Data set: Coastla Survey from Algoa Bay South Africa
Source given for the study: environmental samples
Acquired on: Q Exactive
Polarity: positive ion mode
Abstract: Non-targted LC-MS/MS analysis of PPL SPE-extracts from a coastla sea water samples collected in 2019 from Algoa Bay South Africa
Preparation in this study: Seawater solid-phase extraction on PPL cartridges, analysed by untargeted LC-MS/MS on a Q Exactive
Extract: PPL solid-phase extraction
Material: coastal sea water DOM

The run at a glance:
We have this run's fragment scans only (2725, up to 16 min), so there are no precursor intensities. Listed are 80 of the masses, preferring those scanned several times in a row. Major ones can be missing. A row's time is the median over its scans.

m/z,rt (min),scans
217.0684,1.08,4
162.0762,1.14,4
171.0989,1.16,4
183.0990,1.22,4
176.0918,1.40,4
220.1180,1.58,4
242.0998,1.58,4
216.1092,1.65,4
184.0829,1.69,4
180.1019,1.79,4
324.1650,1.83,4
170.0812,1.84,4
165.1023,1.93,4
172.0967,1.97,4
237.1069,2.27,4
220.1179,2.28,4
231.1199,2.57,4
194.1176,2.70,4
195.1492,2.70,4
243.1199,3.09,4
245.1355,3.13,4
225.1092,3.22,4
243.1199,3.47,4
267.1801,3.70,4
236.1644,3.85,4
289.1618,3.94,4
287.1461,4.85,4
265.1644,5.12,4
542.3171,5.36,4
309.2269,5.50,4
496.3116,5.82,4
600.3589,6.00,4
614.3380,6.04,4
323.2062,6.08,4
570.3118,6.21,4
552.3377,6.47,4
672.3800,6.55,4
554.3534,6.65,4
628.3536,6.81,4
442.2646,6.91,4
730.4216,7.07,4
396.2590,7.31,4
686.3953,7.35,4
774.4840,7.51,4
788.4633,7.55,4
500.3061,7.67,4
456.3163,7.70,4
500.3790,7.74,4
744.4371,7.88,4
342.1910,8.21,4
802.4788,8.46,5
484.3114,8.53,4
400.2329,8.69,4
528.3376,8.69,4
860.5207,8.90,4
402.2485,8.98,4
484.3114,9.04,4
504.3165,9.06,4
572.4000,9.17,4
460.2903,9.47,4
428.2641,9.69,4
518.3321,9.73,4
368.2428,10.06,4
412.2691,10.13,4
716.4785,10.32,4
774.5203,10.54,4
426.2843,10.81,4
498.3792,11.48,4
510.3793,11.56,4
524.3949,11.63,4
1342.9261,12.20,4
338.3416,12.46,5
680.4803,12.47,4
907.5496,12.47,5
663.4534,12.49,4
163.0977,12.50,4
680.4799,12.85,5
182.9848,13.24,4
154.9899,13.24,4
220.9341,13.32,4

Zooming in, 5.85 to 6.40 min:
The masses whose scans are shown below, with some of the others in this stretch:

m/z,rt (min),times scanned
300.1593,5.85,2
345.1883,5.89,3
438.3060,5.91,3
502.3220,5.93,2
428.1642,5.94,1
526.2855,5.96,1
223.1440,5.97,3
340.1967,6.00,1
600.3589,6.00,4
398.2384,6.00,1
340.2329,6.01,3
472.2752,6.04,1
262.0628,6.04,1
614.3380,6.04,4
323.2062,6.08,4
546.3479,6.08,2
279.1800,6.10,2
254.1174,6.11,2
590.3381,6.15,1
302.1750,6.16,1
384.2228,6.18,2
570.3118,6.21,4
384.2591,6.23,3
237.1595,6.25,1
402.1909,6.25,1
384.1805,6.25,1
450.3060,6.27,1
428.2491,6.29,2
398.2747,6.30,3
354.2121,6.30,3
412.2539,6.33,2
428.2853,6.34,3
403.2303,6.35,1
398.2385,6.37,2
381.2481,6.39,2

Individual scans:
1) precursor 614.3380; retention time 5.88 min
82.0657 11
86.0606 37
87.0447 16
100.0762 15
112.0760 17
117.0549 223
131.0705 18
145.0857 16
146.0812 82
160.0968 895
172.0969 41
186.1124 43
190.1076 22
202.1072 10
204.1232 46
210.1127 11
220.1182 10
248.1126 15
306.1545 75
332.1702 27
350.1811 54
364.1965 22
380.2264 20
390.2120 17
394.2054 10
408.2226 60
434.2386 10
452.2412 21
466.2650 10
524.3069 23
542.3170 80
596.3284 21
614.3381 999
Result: Best ion formula, uncertain: C27H52NO14+. Confidence 0.64.
Assigned peaks: 614.3381 precursor; 542.3170 C24H48NO12+ (loss of C3H4O2); 408.2226 C18H34NO9+; 350.1811 C15H28NO8+; 306.1545 C13H24NO7+; 204.1232 C9H18NO4+; 186.1124 C9H16NO3+; 172.0969 C8H14NO3+; 160.0968 C7H14NO3+; 146.0812 C6H12NO3+; 117.0549 C5H9O3+; 86.0606 C4H8NO+

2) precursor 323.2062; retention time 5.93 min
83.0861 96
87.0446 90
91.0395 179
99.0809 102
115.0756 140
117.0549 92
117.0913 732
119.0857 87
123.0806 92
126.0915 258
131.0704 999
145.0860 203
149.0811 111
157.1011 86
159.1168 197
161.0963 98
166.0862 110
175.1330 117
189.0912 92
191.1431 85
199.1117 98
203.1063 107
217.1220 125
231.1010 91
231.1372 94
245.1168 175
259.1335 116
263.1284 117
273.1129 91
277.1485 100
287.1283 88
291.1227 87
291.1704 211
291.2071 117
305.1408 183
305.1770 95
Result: Ion C15H31O7+, likely [M+H]+ of C15H30O7; structure open. A better scan would help confirm this. Confidence 0.72.
Assigned peaks: 191.1431 C13H19O+; 175.1330 C9H19O3+; 161.0963 C11H13O+; 159.1168 C12H15+; 157.1011 C12H13+; 149.0811 C6H13O4+; 145.0860 C7H13O3+; 131.0704 C6H11O3+; 123.0806 C8H11O+; 119.0857 C9H11+; 117.0913 C6H13O2+; 117.0549 C5H9O3+; 115.0756 C6H11O2+; 99.0809 C6H11O+; 91.0395 C3H7O3+; 87.0446 C4H7O2+; 83.0861 C6H11+

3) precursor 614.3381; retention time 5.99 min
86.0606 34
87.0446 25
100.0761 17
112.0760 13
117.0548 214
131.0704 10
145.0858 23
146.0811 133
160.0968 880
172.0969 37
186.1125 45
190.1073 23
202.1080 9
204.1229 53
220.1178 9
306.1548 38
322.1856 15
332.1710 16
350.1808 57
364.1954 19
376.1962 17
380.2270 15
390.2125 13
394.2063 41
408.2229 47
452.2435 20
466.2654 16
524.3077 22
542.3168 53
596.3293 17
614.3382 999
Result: Best ion formula, uncertain: C27H52NO14+. Confidence 0.64.
Assigned peaks: 614.3382 precursor; 542.3168 C24H48NO12+ (loss of C3H4O2); 408.2229 C18H34NO9+; 394.2063 C17H32NO9+; 350.1808 C15H28NO8+; 306.1548 C13H24NO7+; 204.1229 C9H18NO4+; 186.1125 C9H16NO3+; 172.0969 C8H14NO3+; 160.0968 C7H14NO3+; 146.0811 C6H12NO3+; 117.0548 C5H9O3+

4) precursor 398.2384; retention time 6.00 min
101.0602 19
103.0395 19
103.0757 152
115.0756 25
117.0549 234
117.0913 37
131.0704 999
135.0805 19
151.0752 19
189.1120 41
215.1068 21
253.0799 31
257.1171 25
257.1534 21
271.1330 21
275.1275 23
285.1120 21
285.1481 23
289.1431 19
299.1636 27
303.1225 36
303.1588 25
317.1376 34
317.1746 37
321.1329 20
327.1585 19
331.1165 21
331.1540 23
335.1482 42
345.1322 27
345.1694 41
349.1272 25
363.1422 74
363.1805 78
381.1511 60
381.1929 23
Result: Best ion formula, uncertain: C17H36NO9+. Confidence 0.65.
Assigned peaks: 189.1120 C9H17O4+; 131.0704 C6H11O3+; 117.0549 C5H9O3+; 103.0757 C5H11O2+

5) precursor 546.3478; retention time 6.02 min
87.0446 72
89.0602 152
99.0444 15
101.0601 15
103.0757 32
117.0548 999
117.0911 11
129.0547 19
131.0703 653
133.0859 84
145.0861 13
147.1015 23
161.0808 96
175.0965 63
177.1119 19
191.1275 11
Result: Ion C24H52NO12+, likely [M+NH4]+ of C24H48O12; structure open. Confidence 1.00. Class: Carboxylic acids and derivatives.
Assigned peaks: 175.0965 C8H15O4+; 161.0808 C7H13O4+; 133.0859 C6H13O3+; 131.0703 C6H11O3+; 117.0548 C5H9O3+; 89.0602 C4H9O2+; 87.0446 C4H7O2+
Chance of each structure for C24H48O12 [M+NH4]+: 0.11 COC(=O)COCCOCCOCCOCCOCCOCCOCCOCCOCCOC(C)C; 0.08 CCOCCOCCOCCOCCOCCOCCOCCOCCOCCOCCC(=O)OC; 0.07 CCOC(=O)CCOCCOCCOCCOCCOCCOCCOCCOCCOCCOC; 0.74 other

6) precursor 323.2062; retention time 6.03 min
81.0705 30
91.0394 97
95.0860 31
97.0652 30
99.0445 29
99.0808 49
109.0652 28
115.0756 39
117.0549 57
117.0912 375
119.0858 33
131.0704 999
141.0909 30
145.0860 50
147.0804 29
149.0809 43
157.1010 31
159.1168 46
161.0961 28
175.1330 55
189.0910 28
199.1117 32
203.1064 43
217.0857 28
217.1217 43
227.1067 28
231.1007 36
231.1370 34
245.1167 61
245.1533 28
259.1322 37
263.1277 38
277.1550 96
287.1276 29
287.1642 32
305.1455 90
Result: Best ion formula, uncertain: C15H31O7+. Confidence 0.59.
Assigned peaks: 175.1330 C9H19O3+; 159.1168 C12H15+; 149.0809 C6H13O4+; 145.0860 C7H13O3+; 131.0704 C6H11O3+; 117.0912 C6H13O2+; 117.0549 C5H9O3+; 99.0808 C6H11O+; 91.0394 C3H7O3+

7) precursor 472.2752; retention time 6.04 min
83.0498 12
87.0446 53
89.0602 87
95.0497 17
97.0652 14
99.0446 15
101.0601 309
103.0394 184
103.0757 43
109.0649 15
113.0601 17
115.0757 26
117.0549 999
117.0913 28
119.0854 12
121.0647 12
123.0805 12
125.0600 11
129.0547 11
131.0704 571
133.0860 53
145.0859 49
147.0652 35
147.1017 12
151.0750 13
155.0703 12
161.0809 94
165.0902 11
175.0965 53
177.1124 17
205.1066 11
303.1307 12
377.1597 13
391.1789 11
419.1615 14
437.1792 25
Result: Ion C20H42NO11+, likely [M+NH4]+ of C20H38O11; structure open. Confidence 0.96. Class: Carboxylic acids and derivatives.
Assigned peaks: 175.0965 C8H15O4+; 161.0809 C7H13O4+; 145.0859 C7H13O3+; 133.0860 C6H13O3+; 131.0704 C6H11O3+; 117.0549 C5H9O3+; 103.0757 C5H11O2+; 103.0394 C4H7O3+; 101.0601 C5H9O2+; 89.0602 C4H9O2+; 87.0446 C4H7O2+
Chance of each structure for C20H38O11 [M+NH4]+: 0.17 CCOC(=O)CCOCCOCCOCCOCCOCCOCCOCC(=O)OC; 0.16 COC(=O)CCOCCOCCOCCOCCOCCOCCOCCC(=O)OC; 0.09 CCOC(=O)COCCOCCOCCOCCOCCOCCOCC(=O)OCC; 0.58 other

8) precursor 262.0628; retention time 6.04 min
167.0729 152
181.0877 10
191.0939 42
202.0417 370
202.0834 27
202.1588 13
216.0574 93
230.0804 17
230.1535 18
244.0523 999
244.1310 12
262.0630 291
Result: [M+H]+ of C14H12ClNO2, probably 3-(4-chlorophenyl)-3-pyridin-2-ylpropanoic acid, O=C(O)CC(c1ccc(Cl)cc1)c1ccccn1. Confidence 0.79.
Assigned peaks: 262.0630 precursor; 244.0523 C14H11ClNO+ (loss of H2O); 216.0574 C13H11ClN+ (loss of CH2O2); 202.0417 C12H9ClN+ from *C(c1ccc(Cl)cc1)c1ccccn1; 167.0729 C12H9N+•
Chance of each structure for C14H12ClNO2 [M+H]+: 0.79 3-(4-chlorophenyl)-3-pyridin-2-ylpropanoic acid, O=C(O)CC(c1ccc(Cl)cc1)c1ccccn1; 0.21 other

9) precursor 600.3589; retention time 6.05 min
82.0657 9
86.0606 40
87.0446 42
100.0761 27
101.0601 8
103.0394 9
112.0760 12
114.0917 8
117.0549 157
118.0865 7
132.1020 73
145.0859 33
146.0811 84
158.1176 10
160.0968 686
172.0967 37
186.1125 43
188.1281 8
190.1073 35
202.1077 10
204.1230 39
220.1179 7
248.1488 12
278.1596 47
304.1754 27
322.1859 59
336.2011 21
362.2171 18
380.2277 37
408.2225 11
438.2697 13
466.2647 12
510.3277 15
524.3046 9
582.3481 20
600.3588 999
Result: Candidate ion formulas, none certain: C27H54NO13+, score 0.68. If C27H54NO13+: assigned ions: 380.2277 C17H34NO8+, 322.1859 C14H28NO7+, 278.1596 C12H24NO6+, 204.1230 C9H18NO4+, 190.1073 C8H16NO4+, 186.1125 C9H16NO3+, 172.0967 C8H14NO3+, 160.0968 C7H14NO3+, 146.0811 C6H12NO3+, 145.0859 C7H13O3+, 132.1020 C6H14NO2+, 117.0549 C5H9O3+, 87.0446 C4H7O2+, 86.0606 C4H8NO+. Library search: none.

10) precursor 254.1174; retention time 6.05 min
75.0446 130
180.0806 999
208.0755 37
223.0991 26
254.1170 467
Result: The ion is C16H16NO2+. Confidence 0.99.
Assigned peaks: 254.1170 precursor; 180.0806 C13H10N+ (loss of C3H6O2); 75.0446 C3H7O2+

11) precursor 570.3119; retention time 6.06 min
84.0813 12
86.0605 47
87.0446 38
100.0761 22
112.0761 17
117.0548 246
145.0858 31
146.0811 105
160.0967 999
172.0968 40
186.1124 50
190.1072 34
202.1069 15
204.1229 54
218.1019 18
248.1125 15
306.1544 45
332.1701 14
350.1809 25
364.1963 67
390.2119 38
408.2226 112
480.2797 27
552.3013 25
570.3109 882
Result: Candidate ion formulas, none certain: C25H48NO13+, score 0.88. If C25H48NO13+: assigned ions: 408.2226 C18H34NO9+, 364.1963 C16H30NO8+, 306.1544 C13H24NO7+, 204.1229 C9H18NO4+, 186.1124 C9H16NO3+, 172.0968 C8H14NO3+, 160.0967 C7H14NO3+, 146.0811 C6H12NO3+, 117.0548 C5H9O3+, 86.0605 C4H8NO+. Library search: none.

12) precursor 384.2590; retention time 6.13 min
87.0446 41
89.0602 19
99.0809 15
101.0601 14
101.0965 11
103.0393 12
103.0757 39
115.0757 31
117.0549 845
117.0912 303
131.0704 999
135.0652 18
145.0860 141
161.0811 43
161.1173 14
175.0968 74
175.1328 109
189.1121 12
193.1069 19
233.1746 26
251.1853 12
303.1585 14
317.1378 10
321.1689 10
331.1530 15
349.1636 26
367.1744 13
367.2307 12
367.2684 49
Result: Ion C17H38NO8+, likely [M+NH4]+ of C17H34O8; structure open. Confidence 0.91.
Assigned peaks: 175.1328 C9H19O3+; 175.0968 C8H15O4+; 161.0811 C7H13O4+; 145.0860 C7H13O3+; 131.0704 C6H11O3+; 117.0912 C6H13O2+; 117.0549 C5H9O3+; 87.0446 C4H7O2+

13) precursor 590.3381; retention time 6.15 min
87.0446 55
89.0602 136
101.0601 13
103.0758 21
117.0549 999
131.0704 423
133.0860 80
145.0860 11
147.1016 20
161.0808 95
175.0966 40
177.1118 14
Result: Ion C25H52NO14+, likely [M+NH4]+ of C25H48O14; structure open. Confidence 0.98. Class: Carboxylic acids and derivatives.
Assigned peaks: 161.0808 C7H13O4+; 133.0860 C6H13O3+; 131.0704 C6H11O3+; 117.0549 C5H9O3+; 89.0602 C4H9O2+; 87.0446 C4H7O2+
Chance of each structure for C25H48O14 [M+NH4]+: 0.15 CCOC(=O)COCCOCCOCCOCCOCCOCCOCCOCCOCCOCC(=O)OC (in silico); 0.85 other

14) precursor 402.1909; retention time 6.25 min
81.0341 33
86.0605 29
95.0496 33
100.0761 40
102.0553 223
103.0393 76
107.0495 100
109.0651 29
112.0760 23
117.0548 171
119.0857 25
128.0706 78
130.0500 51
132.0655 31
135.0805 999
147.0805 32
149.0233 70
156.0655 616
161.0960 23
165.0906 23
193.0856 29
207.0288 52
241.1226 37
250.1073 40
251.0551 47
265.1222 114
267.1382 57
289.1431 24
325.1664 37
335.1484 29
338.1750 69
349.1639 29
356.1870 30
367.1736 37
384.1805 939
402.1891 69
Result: Ion C22H28NO6+, likely [M+H]+ of C22H27NO6; structure open. Confidence 0.98.
Assigned peaks: 402.1891 precursor; 384.1805 C22H26NO5+ (loss of H2O); 338.1750 C21H24NO3+ (loss of CH2O2 + H2O); 267.1382 C18H19O2+; 265.1222 C18H17O2+; 251.0551 C12H11O6+; 250.1073 C13H16NO4+; 207.0288 C10H7O5+; 156.0655 C7H10NO3+; 149.0233 C8H5O3+; 135.0805 C9H11O+; 130.0500 C5H8NO3+; 128.0706 C6H10NO2+; 117.0548 C5H9O3+; 107.0495 C7H7O+; 103.0393 C4H7O3+; 102.0553 C4H8NO2+; 100.0761 C5H10NO+

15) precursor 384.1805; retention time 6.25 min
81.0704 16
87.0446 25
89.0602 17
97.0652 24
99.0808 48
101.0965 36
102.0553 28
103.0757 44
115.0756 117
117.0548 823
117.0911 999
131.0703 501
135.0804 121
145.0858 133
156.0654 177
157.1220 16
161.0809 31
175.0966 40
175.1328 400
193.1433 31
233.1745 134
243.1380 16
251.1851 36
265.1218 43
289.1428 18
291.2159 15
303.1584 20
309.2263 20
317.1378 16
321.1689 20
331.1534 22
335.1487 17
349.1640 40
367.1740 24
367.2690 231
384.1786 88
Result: The ion is C22H26NO5+. Another ion of the same compound would help confirm this. Confidence 0.91.
Assigned peaks: 384.1786 precursor; 265.1218 C18H17O2+; 175.1328 C9H19O3+; 175.0966 C8H15O4+; 156.0654 C7H10NO3+; 145.0858 C7H13O3+; 135.0804 C9H11O+; 131.0703 C6H11O3+; 117.0911 C6H13O2+; 117.0548 C5H9O3+; 115.0756 C6H11O2+; 103.0757 C5H11O2+; 99.0808 C6H11O+

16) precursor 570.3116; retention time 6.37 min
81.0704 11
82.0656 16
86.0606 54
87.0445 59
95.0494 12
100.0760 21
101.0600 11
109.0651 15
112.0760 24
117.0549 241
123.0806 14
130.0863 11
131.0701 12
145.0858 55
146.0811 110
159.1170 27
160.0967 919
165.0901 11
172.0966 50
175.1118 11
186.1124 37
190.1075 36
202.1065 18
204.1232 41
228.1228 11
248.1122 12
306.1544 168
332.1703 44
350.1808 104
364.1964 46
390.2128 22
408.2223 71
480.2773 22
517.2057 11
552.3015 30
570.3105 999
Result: Candidate ion formulas, none certain: C25H48NO13+, score 0.88. If C25H48NO13+: fragment formulas: 408.2223 C18H34NO9+, 364.1964 C16H30NO8+, 350.1808 C15H28NO8+, 332.1703 C15H26NO7+, 306.1544 C13H24NO7+, 204.1232 C9H18NO4+, 186.1124 C9H16NO3+, 172.0966 C8H14NO3+, 160.0967 C7H14NO3+, 146.0811 C6H12NO3+, 145.0858 C7H13O3+, 117.0549 C5H9O3+, 87.0445 C4H7O2+, 86.0606 C4H8NO+. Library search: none.

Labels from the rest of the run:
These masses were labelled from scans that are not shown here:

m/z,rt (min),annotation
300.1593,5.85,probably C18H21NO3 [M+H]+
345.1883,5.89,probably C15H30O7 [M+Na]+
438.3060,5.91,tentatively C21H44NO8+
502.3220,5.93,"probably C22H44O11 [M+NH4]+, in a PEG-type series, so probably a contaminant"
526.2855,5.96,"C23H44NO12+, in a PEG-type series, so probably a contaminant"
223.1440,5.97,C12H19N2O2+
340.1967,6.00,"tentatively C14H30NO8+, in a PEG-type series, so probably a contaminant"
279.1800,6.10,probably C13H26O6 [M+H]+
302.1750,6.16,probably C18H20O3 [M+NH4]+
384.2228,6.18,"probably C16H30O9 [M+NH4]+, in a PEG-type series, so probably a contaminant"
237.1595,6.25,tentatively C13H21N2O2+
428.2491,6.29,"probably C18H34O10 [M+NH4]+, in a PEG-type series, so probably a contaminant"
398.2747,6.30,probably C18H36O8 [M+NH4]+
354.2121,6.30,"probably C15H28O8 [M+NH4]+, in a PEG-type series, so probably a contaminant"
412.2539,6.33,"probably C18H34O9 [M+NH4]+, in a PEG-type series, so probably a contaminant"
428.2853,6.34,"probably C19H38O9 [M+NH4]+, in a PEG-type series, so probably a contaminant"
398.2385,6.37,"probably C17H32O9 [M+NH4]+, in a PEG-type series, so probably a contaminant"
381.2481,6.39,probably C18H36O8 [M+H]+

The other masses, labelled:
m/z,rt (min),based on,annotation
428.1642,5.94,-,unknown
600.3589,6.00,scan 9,unknown
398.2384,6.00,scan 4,"tentatively C17H36NO9+, in a PEG-type series, so probably a contaminant"
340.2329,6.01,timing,probably [M+NH4]+ of the molecule that gives 323.2062 (C15H30O7)
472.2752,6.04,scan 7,"probably C20H38O11 [M+NH4]+, in a PEG-type series, so probably a contaminant"
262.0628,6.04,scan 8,"likely 3-(4-chlorophenyl)-3-pyridin-2-ylpropanoic acid, C14H12ClNO2 [M+H]+"
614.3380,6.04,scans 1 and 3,"tentatively C27H52NO14+, in a PEG-type series, so probably a contaminant"
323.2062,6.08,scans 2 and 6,probably C15H30O7 [M+H]+
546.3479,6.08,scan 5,"probably C24H48O12 [M+NH4]+, in a PEG-type series, so probably a contaminant"
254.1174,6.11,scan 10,C16H16NO2+
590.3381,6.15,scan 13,probably C25H48O14 [M+NH4]+
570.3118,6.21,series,"likely an ethoxylated polymer, in a series with steps of C2H4O"
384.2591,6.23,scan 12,"probably C17H34O8 [M+NH4]+, in a PEG-type series, so probably a contaminant"
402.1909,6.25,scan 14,probably C22H27NO6 [M+H]+
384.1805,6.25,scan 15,probably C22H26NO5+
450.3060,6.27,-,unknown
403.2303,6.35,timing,probably [M+Na]+ of the molecule that gives 381.2481 (C18H36O8)

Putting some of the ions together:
- At 6.08 min, 2 masses probably come from one molecule, C15H30O7: 323.2062 [M+H]+ and 340.2329 [M+NH4]+.
- At 6.39 min, 2 masses probably come from one molecule, C18H36O8: 381.2481 [M+H]+ and 403.2303 [M+Na]+.